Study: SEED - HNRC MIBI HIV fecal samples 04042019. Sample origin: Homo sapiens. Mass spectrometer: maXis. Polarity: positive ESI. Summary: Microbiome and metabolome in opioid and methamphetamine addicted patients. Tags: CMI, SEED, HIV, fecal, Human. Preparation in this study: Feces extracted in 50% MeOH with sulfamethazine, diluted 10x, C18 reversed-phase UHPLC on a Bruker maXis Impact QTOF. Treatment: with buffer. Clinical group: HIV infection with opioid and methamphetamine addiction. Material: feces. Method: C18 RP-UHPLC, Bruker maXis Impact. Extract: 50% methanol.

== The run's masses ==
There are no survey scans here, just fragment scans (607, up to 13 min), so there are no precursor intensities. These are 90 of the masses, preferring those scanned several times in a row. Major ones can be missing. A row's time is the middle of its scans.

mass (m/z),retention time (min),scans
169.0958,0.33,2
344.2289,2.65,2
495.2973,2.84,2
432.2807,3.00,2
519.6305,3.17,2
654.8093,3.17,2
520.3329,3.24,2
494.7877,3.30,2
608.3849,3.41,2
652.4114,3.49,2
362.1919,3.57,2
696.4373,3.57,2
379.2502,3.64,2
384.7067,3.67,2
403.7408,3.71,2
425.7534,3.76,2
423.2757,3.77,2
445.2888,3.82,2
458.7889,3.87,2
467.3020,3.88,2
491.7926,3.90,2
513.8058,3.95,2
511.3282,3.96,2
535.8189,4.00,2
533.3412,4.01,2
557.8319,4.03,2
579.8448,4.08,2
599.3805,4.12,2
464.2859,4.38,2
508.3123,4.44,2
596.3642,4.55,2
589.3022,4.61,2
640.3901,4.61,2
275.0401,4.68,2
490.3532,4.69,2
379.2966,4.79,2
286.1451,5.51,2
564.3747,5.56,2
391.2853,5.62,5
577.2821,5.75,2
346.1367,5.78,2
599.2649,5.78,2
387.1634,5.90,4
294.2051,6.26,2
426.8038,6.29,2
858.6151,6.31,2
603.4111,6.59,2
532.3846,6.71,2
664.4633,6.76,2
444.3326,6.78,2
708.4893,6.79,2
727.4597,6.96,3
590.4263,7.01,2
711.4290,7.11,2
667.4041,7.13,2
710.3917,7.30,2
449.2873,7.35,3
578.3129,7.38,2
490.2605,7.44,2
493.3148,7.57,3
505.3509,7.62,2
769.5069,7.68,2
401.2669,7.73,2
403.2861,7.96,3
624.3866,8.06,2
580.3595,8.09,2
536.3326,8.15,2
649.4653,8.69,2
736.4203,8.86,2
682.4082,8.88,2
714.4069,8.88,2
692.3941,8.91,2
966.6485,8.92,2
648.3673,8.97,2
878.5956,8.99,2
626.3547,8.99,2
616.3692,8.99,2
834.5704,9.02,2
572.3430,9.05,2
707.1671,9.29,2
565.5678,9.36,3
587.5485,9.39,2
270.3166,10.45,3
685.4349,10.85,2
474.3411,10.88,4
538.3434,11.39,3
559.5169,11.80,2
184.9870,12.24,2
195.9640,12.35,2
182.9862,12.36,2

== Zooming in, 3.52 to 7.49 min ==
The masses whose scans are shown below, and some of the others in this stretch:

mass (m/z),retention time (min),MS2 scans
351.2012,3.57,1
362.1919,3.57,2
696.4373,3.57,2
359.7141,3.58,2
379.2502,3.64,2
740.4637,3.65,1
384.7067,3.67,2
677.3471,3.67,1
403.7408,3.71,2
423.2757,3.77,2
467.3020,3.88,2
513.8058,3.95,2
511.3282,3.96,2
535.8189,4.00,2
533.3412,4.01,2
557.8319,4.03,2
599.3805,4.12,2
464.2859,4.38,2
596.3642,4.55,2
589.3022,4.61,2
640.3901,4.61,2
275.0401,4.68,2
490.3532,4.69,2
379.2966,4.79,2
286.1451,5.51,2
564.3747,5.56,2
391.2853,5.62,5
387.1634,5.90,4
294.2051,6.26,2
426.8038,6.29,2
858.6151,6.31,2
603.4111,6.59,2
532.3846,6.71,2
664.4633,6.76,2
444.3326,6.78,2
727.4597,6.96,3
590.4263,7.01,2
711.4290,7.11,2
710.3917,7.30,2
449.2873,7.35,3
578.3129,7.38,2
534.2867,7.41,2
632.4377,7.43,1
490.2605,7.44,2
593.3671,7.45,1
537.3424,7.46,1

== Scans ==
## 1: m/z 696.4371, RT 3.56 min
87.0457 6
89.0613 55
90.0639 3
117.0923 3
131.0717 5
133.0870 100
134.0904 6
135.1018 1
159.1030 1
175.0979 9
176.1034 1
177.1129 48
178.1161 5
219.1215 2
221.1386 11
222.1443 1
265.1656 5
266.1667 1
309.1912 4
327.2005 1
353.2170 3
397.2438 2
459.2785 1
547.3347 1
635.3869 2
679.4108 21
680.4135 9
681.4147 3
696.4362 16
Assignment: [M+NH4]+ of C30H62O16, probably HO-PEG15-OH, OCCOCCOCCOCCOCCOCCOCCOCCOCCOCCOCCOCCOCCOCCOCCO.
Ranked candidates for C30H62O16 [M+NH4]+: HO-PEG15-OH, OCCOCCOCCOCCOCCOCCOCCOCCOCCOCCOCCOCCOCCOCCOCCO 0.76 | something else 0.24
Annotated peaks: 696.4362 = C30H66NO16+ (precursor) | 309.1912 = C14H29O7+ | 265.1656 = C12H25O6+ | 221.1386 = C10H21O5+ | 177.1129 = C8H17O4+ | 175.0979 = C8H15O4+ | 131.0717 = C6H11O3+ | 89.0613 = C4H9O2+ | 87.0457 = C4H7O2+

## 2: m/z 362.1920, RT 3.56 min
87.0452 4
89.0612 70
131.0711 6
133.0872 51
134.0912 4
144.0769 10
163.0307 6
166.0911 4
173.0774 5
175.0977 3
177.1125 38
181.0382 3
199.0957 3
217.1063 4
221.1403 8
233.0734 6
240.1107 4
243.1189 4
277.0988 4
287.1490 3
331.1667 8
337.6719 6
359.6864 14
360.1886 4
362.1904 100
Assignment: Fragments with one fitting formula: 144.0769 C5H10N3O2+, 89.0612 C4H9O2+, 87.0452 C4H7O2+.

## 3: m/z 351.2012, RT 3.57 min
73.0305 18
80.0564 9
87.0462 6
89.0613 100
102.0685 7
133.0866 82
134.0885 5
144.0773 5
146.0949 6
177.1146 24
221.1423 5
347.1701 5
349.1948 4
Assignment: Fragments with one fitting formula: 89.0613 C4H9O2+. Formula candidates: C16H31O8+ 0.36.

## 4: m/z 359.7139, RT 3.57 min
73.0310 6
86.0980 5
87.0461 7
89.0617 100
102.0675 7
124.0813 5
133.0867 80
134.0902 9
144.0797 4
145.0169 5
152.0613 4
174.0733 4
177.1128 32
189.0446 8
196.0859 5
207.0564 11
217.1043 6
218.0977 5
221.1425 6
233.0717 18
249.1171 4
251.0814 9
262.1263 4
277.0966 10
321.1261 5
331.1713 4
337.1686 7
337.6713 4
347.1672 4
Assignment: Fragments with one fitting formula: 89.0617 C4H9O2+, 86.0980 C5H12N+.

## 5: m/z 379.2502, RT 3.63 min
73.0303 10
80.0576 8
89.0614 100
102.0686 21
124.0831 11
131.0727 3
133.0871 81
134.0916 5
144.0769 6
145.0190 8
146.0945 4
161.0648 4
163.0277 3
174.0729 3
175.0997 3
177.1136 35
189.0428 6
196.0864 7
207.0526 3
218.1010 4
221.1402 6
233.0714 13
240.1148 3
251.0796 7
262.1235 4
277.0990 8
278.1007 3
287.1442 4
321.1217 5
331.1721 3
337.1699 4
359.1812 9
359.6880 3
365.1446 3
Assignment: Best ion formula, uncertain: C22H35O5+. A better scan would help confirm this.

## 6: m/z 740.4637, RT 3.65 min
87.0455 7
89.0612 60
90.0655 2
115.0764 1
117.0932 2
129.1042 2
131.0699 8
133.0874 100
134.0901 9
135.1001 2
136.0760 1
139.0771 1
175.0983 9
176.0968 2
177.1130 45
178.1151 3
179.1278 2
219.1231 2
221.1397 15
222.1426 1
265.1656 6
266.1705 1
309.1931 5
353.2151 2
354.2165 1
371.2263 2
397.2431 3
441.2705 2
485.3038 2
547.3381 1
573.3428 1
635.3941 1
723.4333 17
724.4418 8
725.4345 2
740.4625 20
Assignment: Tentatively HO-PEG16-OH, OCCOCCOCCOCCOCCOCCOCCOCCOCCOCCOCCOCCOCCOCCOCCOCCO (C32H66O17, [M+NH4]+).
Ranked candidates for C32H66O17 [M+NH4]+: HO-PEG16-OH, OCCOCCOCCOCCOCCOCCOCCOCCOCCOCCOCCOCCOCCOCCOCCOCCO 0.69 | something else 0.31
Annotated peaks: 740.4625 = C32H70NO17+ (precursor) | 724.4418 = C31H66NO17+ | 309.1931 = C14H29O7+ | 265.1656 = C12H25O6+ | 221.1397 = C10H21O5+ | 177.1130 = C8H17O4+ | 175.0983 = C8H15O4+ | 89.0612 = C4H9O2+ | 87.0455 = C4H7O2+

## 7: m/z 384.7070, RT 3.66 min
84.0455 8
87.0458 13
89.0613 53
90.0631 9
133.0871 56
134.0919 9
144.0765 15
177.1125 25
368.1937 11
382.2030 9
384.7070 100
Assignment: Fragments with one fitting formula: 89.0613 C4H9O2+, 87.0458 C4H7O2+, 84.0455 C4H6NO+.

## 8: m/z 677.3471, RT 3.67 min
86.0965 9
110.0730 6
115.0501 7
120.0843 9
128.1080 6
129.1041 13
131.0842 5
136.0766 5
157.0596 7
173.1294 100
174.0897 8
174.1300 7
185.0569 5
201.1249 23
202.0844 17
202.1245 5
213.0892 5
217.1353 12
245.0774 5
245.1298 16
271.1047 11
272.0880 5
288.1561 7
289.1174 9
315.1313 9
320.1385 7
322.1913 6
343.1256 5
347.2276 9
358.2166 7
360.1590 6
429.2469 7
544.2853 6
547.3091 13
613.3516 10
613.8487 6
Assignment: Best ion formula, uncertain: C27H49N8O12+.
Annotated peaks: 544.2853 = C20H42N5O12+ | 347.2276 = C22H27N4+ | 322.1913 = C15H24N5O3+ | 245.1298 = C14H17N2O2+ | 217.1353 = C13H17N2O+ | 202.1245 = C13H16NO+ | 201.1249 = C9H17N2O3+ | 185.0569 = C7H9N2O4+ | 174.0897 = C6H12N3O3+ | 173.1294 = C8H17N2O2+ | 136.0766 = C8H10NO+ | 129.1041 = C6H13N2O+ | 128.1080 = C7H14NO+ | 110.0730 = C5H8N3+ | 86.0965 = C5H12N+

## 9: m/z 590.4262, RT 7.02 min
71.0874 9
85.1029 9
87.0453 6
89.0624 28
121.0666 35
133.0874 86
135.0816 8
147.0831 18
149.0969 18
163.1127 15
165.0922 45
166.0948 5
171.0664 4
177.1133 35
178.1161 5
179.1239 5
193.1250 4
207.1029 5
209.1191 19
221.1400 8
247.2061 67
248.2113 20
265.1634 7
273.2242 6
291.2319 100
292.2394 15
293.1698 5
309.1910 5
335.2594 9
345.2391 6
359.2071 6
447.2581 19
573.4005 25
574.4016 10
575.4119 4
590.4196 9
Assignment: Tentatively CCCCCCCCCc1ccc(OCCOCCOCCOCCOCCOCCOCCOCCO)cc1 or a related isomer (C31H56O9, [M+NH4]+). Likely class: Benzene and substituted derivatives.
Ranked candidates for C31H56O9 [M+NH4]+: CCCCCCC(C)(C)c1ccc(OCCOCCOCCOCCOCCOCCOCCOCCO)cc1 0.19 | CCCCCCCCCc1ccc(OCCOCCOCCOCCOCCOCCOCCOCCO)cc1 0.19 | something else 0.62
Annotated peaks: 573.4005 = C31H57O9+ | 359.2071 = C18H31O7+ | 309.1910 = C14H29O7+ | 291.2319 = C19H31O2+ | 273.2242 = C19H29O+ | 247.2061 = C17H27O+ | 209.1191 = C12H17O3+ | 207.1029 = C12H15O3+ | 193.1250 = C12H17O2+ | 171.0664 = C8H11O4+ | 165.0922 = C10H13O2+ | 163.1127 = C11H15O+ | 149.0969 = C10H13O+ | 135.0816 = C9H11O+ | 121.0666 = C8H9O+ | 87.0453 = C4H7O2+ | 85.1029 = C6H13+ | 71.0874 = C5H11+

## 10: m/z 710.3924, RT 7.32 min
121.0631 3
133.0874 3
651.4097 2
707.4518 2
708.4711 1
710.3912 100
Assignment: Best ion formula, uncertain: C41H52N5O6+.

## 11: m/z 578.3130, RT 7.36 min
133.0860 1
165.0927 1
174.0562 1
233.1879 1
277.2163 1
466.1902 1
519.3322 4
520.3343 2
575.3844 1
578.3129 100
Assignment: Best ion formula, uncertain: C29H49NNaO7S+. Another ion of the same compound would help confirm this.
Annotated peaks: 578.3129 = C29H49NNaO7S+ (precursor) | 519.3322 = C28H48NaO7+ | 466.1902 = C21H33NNaO7S+ | 233.1879 = C14H26NaO+ | 165.0927 = C10H13O2+

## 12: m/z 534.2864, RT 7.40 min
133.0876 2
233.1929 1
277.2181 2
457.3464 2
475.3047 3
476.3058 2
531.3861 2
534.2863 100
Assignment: Best ion formula, uncertain: C27H45NNaO6S+. A better scan would help confirm this.
Annotated peaks: 534.2863 = C27H45NNaO6S+ (precursor) | 475.3047 = C26H44NaO6+ | 233.1929 = C16H25O+

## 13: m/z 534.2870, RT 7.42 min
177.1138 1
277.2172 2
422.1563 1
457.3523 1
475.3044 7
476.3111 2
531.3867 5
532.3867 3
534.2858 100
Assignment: Best ion formula, uncertain: C27H45NNaO6S+. A better scan would help confirm this.
Annotated peaks: 534.2858 = C27H45NNaO6S+ (precursor) | 475.3044 = C26H44NaO6+

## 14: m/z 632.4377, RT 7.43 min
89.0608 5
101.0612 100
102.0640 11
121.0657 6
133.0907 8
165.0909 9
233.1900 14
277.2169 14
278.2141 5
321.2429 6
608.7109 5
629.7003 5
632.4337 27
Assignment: C33H62NO10+; most likely C33H58O10 as [M+NH4]+. No structure assigned.
Ranked candidates for C33H58O10 [M+NH4]+: CCC(=O)OCCOCCOCCOCCOCCOCCOCCOCCOc1ccc(C(C)(C)CC(C)(C)C)cc1 (in silico) 0.08 | CCCCCCCCc1ccc(OCCOCCOCCOCCOCCOCCOCCOCCC(=O)OCC)cc1 0.03 | something else 0.89
Annotated peaks: 321.2429 = C20H33O3+ | 278.2141 = C17H28NO2+ | 277.2169 = C18H29O2+ | 233.1900 = C16H25O+ | 121.0657 = C8H9O+ | 101.0612 = C5H9O2+ | 89.0608 = C4H9O2+

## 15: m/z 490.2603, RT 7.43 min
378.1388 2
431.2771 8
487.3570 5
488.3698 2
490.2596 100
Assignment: Best ion formula, uncertain: C25H41NNaO5S+. Another ion of the same compound would help confirm this.
Annotated peaks: 490.2596 = C25H41NNaO5S+ (precursor) | 431.2771 = C24H40NaO5+ | 378.1388 = C17H25NNaO5S+

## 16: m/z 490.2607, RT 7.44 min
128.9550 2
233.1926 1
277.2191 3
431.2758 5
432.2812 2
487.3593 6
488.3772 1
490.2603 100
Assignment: Best ion formula, uncertain: C25H41NNaO5S+. Another ion of the same compound would help confirm this.

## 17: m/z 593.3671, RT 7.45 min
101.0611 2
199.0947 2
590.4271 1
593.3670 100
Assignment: C31H54NaO9+; most likely C31H54O9 as [M+Na]+. No structure assigned. Another ion of the same compound would help confirm this.
Annotated peaks: 593.3670 = C31H54NaO9+ (precursor) | 199.0947 = C8H16NaO4+ | 101.0611 = C5H9O2+

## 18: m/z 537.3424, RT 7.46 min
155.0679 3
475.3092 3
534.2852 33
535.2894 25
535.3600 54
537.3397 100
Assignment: Best ion formula, uncertain: C28H50NaO8+. Another ion of the same compound would help confirm this.

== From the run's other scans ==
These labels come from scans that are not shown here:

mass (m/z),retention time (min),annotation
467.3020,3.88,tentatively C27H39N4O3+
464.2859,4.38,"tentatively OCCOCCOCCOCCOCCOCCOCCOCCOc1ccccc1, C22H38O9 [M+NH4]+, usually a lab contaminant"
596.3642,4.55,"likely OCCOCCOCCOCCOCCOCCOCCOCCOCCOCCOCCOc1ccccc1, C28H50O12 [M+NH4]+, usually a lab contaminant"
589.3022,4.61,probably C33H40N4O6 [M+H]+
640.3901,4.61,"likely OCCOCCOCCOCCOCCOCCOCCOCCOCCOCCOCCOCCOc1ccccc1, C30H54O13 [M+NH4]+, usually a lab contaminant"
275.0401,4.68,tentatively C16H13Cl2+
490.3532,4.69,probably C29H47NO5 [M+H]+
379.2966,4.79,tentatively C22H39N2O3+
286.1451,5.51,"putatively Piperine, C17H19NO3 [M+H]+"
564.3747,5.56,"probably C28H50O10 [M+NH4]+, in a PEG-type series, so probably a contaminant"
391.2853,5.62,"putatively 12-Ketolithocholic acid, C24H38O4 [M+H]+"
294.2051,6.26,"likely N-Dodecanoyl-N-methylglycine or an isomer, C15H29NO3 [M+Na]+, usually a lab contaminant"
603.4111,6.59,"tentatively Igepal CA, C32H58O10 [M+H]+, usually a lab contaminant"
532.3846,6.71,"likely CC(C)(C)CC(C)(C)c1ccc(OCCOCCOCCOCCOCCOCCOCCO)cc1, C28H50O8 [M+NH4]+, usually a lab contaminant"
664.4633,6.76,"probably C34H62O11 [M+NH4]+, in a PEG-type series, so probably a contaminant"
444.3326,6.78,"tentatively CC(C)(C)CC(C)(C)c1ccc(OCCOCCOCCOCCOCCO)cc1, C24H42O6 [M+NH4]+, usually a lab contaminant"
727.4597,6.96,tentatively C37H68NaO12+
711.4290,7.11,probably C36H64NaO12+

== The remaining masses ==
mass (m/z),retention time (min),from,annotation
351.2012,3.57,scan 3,not assigned
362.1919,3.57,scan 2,not assigned
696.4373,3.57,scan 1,"likely HO-PEG15-OH, C30H62O16 [M+NH4]+, usually a lab contaminant"
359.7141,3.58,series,"probably a PEG-type polymer or detergent, in a series with steps of C2H4O"
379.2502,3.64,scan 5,"tentatively C22H35O5+, in a PEG-type series, so probably a contaminant"
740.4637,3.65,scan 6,"tentatively HO-PEG16-OH, C32H66O17 [M+NH4]+, usually a lab contaminant"
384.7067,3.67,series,"probably a PEG-type polymer or detergent, in a series with steps of C2H4O"
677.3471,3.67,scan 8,tentatively C27H49N8O12+
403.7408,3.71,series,"probably a PEG-type polymer or detergent, in a series with steps of C2H4O"
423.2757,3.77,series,"probably a PEG-type polymer or detergent, in a series with steps of C2H4O"
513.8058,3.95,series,"probably a PEG-type polymer or detergent, in a series with steps of C2H4O"
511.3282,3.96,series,"probably a PEG-type polymer or detergent, in a series with steps of C2H4O"
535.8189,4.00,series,"probably a PEG-type polymer or detergent, in a series with steps of C2H4O"
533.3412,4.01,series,"probably a PEG-type polymer or detergent, in a series with steps of C2H4O"
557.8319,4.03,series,"probably a PEG-type polymer or detergent, in a series with steps of C2H4O"
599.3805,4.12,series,"probably a PEG-type polymer or detergent, in a series with steps of C2H4O"
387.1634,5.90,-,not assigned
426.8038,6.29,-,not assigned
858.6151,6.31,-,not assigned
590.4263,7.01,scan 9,"tentatively CCCCCCCCCc1ccc(OCCOCCOCCOCCOCCOCCOCCOCCO)cc1 or an isomer, C31H56O9 [M+NH4]+, usually a lab contaminant"
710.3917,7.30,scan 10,tentatively C41H52N5O6+
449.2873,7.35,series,"probably a PEG-type polymer or detergent, in a series with steps of C2H4O"
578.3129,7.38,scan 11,tentatively C29H49NNaO7S+
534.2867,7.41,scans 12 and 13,tentatively C27H45NNaO6S+
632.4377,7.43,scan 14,probably C33H58O10 [M+NH4]+
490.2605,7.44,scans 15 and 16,tentatively C25H41NNaO5S+
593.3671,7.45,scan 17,probably C31H54O9 [M+Na]+
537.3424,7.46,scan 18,"tentatively C28H50NaO8+, in a PEG-type series, so probably a contaminant"